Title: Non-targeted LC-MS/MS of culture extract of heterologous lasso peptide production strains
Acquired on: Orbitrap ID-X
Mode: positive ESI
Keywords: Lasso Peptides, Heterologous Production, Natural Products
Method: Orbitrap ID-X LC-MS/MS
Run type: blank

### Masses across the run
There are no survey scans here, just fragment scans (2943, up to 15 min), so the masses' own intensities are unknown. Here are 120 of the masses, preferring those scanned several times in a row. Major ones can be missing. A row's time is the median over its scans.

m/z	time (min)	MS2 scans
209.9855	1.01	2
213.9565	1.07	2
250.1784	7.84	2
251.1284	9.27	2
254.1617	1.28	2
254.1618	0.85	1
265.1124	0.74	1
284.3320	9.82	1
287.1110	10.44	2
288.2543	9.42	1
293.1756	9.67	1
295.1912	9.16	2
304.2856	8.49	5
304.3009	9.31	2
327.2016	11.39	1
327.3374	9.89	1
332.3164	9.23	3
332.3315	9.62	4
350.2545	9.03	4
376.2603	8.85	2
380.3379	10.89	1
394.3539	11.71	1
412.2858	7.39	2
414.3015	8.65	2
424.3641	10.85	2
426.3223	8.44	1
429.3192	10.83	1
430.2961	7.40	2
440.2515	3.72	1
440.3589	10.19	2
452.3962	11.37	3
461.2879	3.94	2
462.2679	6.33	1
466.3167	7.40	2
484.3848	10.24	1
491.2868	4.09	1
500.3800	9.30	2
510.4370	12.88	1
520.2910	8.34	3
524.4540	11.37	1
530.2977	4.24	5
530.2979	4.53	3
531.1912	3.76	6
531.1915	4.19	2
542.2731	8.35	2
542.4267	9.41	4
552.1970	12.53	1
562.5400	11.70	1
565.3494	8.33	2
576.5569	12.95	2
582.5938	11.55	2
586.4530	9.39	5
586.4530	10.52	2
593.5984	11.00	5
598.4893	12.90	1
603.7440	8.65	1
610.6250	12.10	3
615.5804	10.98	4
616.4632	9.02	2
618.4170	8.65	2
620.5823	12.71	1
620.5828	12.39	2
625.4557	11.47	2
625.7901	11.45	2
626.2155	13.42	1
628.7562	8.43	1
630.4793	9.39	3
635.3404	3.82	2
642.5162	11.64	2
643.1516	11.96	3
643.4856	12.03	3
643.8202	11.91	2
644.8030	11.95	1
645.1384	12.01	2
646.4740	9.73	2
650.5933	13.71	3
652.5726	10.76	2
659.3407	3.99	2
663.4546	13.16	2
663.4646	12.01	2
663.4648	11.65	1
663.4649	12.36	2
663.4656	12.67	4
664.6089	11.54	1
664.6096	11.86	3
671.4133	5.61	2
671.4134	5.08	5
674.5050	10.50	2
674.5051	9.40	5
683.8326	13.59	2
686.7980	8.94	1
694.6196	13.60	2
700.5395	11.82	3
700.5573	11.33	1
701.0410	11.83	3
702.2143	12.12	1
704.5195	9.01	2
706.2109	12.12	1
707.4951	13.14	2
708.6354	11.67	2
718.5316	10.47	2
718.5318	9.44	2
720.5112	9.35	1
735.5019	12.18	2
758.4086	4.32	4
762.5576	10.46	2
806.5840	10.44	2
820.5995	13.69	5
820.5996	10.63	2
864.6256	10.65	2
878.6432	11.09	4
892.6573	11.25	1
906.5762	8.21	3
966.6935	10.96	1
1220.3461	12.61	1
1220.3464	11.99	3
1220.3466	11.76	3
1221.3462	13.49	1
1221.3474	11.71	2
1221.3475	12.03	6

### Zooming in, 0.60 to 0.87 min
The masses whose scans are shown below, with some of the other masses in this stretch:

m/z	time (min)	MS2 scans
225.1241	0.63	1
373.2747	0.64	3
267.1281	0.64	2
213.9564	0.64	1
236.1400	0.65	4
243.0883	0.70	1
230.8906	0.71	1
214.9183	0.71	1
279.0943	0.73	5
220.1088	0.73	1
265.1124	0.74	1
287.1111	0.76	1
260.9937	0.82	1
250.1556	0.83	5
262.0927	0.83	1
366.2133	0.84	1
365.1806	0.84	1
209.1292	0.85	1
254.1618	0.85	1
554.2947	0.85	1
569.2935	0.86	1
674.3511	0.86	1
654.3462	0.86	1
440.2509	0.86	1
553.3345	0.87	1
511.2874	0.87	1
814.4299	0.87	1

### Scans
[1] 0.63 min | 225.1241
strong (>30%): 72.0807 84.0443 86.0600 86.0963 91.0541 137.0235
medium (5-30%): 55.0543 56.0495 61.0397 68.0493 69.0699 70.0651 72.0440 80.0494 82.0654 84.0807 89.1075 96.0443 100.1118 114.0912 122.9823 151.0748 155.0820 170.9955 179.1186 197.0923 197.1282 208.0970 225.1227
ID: Best ion formula, uncertain: C11H17N2O3+. The call may need more than this one scan.
Assigned peaks:
- 225.1227 precursor
- 208.0970 C11H14NO3+ (loss of NH3)
- 197.1282 C10H17N2O2+ (loss of CO)
- 197.0923 C9H13N2O3+ (loss of C2H4)
- 179.1186 C10H15N2O+ (loss of CH2O2)
- 155.0820 C7H11N2O2+ (loss of C4H6O)
- 151.0748 C9H11O2+ (loss of C2H6N2O)
- 137.0235 C7H5O3+ (loss of C4H12N2)
- 114.0912 C6H12NO+
- 100.1118 C6H14N+
- 96.0443 C5H6NO+
- 91.0541 C7H7+
- 89.1075 C4H13N2+
- 86.0963 C5H12N+
- 86.0600 C4H8NO+
- 84.0807 C5H10N+
- 84.0443 C4H6NO+
- 82.0654 C5H8N+
- 80.0494 C5H6N+
- 72.0807 C4H10N+
- 72.0440 C3H6NO+
- 70.0651 C4H8N+
- 69.0699 C5H9+
- 68.0493 C4H6N+
- 56.0495 C3H6N+
- 55.0543 C4H7+

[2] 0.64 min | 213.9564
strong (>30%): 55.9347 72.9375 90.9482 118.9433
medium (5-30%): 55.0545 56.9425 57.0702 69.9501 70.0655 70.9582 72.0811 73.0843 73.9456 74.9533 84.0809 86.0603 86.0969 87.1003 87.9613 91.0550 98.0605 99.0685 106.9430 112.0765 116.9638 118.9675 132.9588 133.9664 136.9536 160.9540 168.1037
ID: Probably not a sample metabolite as such: iron adduct ion, FeC6H6O5+.

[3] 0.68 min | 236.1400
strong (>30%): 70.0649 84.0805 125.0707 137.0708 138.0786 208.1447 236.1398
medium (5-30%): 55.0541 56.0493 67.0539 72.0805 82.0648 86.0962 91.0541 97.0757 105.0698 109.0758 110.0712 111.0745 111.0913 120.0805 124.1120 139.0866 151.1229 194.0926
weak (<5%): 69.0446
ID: Best ion formula, uncertain: C12H18N3O2+. The call may need more than this one scan.
Assigned peaks:
- 236.1398 precursor
- 208.1447 C11H18N3O+ (loss of CO)
- 194.0926 C9H12N3O2+ (loss of C3H6)
- 151.1229 C9H15N2+ (loss of C3H3NO2)
- 139.0866 C7H11N2O+ (loss of C5H7NO)
- 138.0786 C7H10N2O+•
- 137.0708 C7H9N2O+ (loss of C5H9NO)
- 125.0707 C6H9N2O+
- 124.1120 C8H14N+
- 120.0805 C8H10N+
- 111.0913 C6H11N2+
- 110.0712 C5H8N3+
- 109.0758 C6H9N2+
- 105.0698 C8H9+
- 97.0757 C5H9N2+
- 91.0541 C7H7+
- 86.0962 C5H12N+
- 84.0805 C5H10N+
- 82.0648 C5H8N+
- 72.0805 C4H10N+
- 70.0649 C4H8N+
- 69.0446 C3H5N2+
- 67.0539 C5H7+
- 56.0493 C3H6N+
- 55.0541 C4H7+

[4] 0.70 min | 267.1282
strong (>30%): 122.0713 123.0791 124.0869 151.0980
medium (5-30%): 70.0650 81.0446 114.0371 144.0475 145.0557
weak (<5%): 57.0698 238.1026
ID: Best ion formula, uncertain: C12H19N4OS+.
Assigned peaks:
- 151.0980 C7H11N4+
- 144.0475 C6H10NOS+
- 124.0869 C6H10N3+
- 123.0791 C6H9N3+•
- 122.0713 C6H8N3+
- 114.0371 C5H8NS+
- 81.0446 C4H5N2+
- 70.0650 C4H8N+
- 57.0698 C4H9+

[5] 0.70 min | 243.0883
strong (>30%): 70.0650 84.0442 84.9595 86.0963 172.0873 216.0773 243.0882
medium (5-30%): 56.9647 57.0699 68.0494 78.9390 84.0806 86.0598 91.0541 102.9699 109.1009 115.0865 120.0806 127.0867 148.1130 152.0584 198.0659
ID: [M+H]+ of C12H10N4O2, probably lumichrome, Cc1cc2nc3[nH]c(=O)[nH]c(=O)c3nc2cc1C.

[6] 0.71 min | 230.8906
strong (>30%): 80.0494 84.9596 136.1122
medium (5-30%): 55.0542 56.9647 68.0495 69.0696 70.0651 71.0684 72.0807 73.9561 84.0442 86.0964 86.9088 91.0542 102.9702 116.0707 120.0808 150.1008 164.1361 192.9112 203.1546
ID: Formula: undetermined. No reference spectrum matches.

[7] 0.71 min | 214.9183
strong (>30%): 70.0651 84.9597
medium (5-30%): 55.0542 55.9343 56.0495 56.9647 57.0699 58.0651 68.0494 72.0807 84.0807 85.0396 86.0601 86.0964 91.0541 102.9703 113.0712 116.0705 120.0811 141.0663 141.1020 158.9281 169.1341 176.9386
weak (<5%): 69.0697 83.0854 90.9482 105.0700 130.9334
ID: Likely inorganic or metal-containing ion. A better scan would help confirm this.

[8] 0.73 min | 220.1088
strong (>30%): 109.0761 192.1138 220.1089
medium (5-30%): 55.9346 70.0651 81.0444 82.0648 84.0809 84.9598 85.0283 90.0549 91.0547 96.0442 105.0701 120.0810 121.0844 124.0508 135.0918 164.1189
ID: Neutral losses: CO to 192.1138. By mass alone: 135.0918 C8H11N2+, 124.0508 C5H6N3O+, 120.0810 C8H10N+, 109.0761 C6H9N2+, 105.0701 C8H9+, 96.0442 C5H6NO+, 91.0547 C7H7+, 90.0549 C3H8NO2+, 85.0283 C4H5O2+, 84.0809 C5H10N+, 82.0648 C5H8N+, 81.0444 C4H5N2+, 70.0651 C4H8N+. Formula: undetermined. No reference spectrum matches.

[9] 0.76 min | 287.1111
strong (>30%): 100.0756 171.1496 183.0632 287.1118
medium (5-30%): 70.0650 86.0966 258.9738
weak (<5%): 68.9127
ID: By mass alone: 100.0756 C5H10NO+, 86.0966 C5H12N+, 70.0650 C4H8N+. Formula: undetermined. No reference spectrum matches.

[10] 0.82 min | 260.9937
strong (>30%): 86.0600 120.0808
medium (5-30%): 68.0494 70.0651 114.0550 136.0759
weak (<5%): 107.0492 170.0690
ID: Formula: undetermined. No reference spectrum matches.

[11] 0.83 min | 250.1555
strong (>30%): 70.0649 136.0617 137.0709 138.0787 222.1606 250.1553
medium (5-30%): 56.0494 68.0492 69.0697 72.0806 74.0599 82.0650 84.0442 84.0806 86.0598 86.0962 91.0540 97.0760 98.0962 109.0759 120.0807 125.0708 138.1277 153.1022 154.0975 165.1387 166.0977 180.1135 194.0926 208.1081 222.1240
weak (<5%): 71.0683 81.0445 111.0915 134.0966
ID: Best ion formula, uncertain: C13H20N3O2+.
Assigned peaks:
- 250.1553 precursor
- 222.1606 C12H20N3O+ (loss of CO)
- 222.1240 C11H16N3O2+ (loss of C2H4)
- 208.1081 C10H14N3O2+ (loss of C3H6)
- 194.0926 C9H12N3O2+ (loss of C4H8)
- 180.1135 C9H14N3O+ (loss of C4H6O)
- 166.0977 C8H12N3O+ (loss of C5H8O)
- 165.1387 C10H17N2+ (loss of C3H3NO2)
- 154.0975 C7H12N3O+ (loss of C6H8O)
- 153.1022 C8H13N2O+ (loss of C5H7NO)
- 138.1277 C9H16N+
- 138.0787 C7H10N2O+•
- 137.0709 C7H9N2O+
- 134.0966 C9H12N+
- 125.0708 C6H9N2O+
- 120.0807 C8H10N+
- 111.0915 C6H11N2+
- 109.0759 C6H9N2+
- 98.0962 C6H12N+
- 97.0760 C5H9N2+
- 91.0540 C7H7+
- 86.0962 C5H12N+
- 86.0598 C4H8NO+
- 84.0806 C5H10N+
- 84.0442 C4H6NO+
- 82.0650 C5H8N+
- 81.0445 C4H5N2+
- 74.0599 C3H8NO+
- 72.0806 C4H10N+
- 70.0649 C4H8N+
- 69.0697 C5H9+
- 68.0492 C4H6N+
- 56.0494 C3H6N+

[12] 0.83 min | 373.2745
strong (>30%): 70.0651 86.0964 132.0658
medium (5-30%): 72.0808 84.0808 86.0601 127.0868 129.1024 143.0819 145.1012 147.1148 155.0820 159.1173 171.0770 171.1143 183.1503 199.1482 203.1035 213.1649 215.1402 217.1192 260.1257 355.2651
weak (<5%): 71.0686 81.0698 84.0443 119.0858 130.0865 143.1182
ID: By mass alone: 155.0820 C7H11N2O2+, 145.1012 C11H13+, 143.0819 C6H11N2O2+, 132.0658 C5H10NO3+, 129.1024 C6H13N2O+, 127.0868 C6H11N2O+, 86.0964 C5H12N+, 86.0601 C4H8NO+, 84.0808 C5H10N+, 72.0808 C4H10N+, 70.0651 C4H8N+. Formula: undetermined. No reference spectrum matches.

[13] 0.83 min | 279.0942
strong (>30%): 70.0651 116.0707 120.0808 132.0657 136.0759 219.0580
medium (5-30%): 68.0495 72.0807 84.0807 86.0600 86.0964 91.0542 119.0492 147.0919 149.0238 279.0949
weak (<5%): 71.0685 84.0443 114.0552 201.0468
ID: By mass alone: 147.0919 C9H11N2+, 136.0759 C8H10NO+, 132.0657 C5H10NO3+, 120.0808 C8H10N+, 116.0707 C5H10NO2+, 91.0542 C7H7+, 86.0964 C5H12N+, 86.0600 C4H8NO+, 84.0807 C5H10N+, 72.0807 C4H10N+, 70.0651 C4H8N+, 68.0495 C4H6N+. Tentative formulas, best first: C8H15N4O7+, score 0.49. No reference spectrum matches.

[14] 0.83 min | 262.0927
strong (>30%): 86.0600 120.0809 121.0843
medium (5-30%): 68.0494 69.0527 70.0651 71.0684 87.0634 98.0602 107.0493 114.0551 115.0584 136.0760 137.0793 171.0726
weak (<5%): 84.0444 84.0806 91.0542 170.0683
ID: Best ion formula, uncertain: C10H16NO7+.
Assigned peaks:
- 136.0760 C8H10NO+
- 120.0809 C8H10N+
- 114.0551 C5H8NO2+
- 107.0493 C7H7O+
- 98.0602 C5H8NO+
- 91.0542 C7H7+
- 86.0600 C4H8NO+
- 84.0806 C5H10N+
- 84.0444 C4H6NO+
- 70.0651 C4H8N+
- 68.0494 C4H6N+

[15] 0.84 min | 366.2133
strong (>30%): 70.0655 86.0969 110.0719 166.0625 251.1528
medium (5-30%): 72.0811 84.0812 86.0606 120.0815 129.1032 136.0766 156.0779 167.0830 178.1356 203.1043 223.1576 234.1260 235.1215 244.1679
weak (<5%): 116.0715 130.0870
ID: Ion C17H28N5O4+, likely [M+H]+ of C17H27N5O4; structure open.
Assigned peaks:
- 203.1043 C11H13N3O+•
- 178.1356 C12H18O+•
- 166.0625 C9H10O3+•
- 136.0766 C8H10NO+
- 130.0870 C6H12NO2+
- 120.0815 C8H10N+
- 116.0715 C5H10NO2+
- 110.0719 C5H8N3+
- 86.0969 C5H12N+
- 86.0606 C4H8NO+
- 84.0812 C5H10N+
- 72.0811 C4H10N+
- 70.0655 C4H8N+
Structure candidates for C17H27N5O4 [M+H]+, most likely first:
- CC(C)CC(N)C(=O)NC(Cc1cnc[nH]1)C(=O)N1CCCC1C(=O)O: 0.08
- CCC(C)C(N)C(=O)NC(Cc1cnc[nH]1)C(=O)N1CCCC1C(=O)O: 0.06
- something else: 0.86

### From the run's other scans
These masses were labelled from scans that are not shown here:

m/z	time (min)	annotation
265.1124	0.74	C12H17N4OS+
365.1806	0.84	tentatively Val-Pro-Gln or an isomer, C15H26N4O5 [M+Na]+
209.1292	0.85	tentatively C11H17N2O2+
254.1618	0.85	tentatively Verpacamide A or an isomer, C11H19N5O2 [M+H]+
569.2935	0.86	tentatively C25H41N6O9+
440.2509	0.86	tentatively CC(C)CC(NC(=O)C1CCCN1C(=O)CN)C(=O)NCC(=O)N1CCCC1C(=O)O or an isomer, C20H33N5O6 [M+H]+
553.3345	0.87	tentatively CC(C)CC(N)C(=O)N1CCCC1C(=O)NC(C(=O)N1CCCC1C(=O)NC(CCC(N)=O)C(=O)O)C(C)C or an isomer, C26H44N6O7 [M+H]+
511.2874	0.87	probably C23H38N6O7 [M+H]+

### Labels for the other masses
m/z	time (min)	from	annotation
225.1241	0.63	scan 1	tentatively C11H17N2O3+
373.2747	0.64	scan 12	not assigned
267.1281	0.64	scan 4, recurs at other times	tentatively C12H19N4OS+ (perhaps background, or a peak's tail)
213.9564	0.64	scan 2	probably an iron adduct ion
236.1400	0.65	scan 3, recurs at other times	tentatively C12H18N3O2+ (perhaps background, or a peak's tail)
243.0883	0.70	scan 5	likely lumichrome, C12H10N4O2 [M+H]+
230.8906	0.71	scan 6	not assigned
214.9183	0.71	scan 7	probably an inorganic or metal-containing ion
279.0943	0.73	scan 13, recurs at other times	not assigned (perhaps background, or a peak's tail)
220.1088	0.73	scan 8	not assigned
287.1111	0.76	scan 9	not assigned
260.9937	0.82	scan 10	not assigned
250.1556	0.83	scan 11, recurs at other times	tentatively C13H20N3O2+ (perhaps background, or a peak's tail)
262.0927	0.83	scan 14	tentatively C10H16NO7+
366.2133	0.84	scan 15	probably C17H27N5O4 [M+H]+
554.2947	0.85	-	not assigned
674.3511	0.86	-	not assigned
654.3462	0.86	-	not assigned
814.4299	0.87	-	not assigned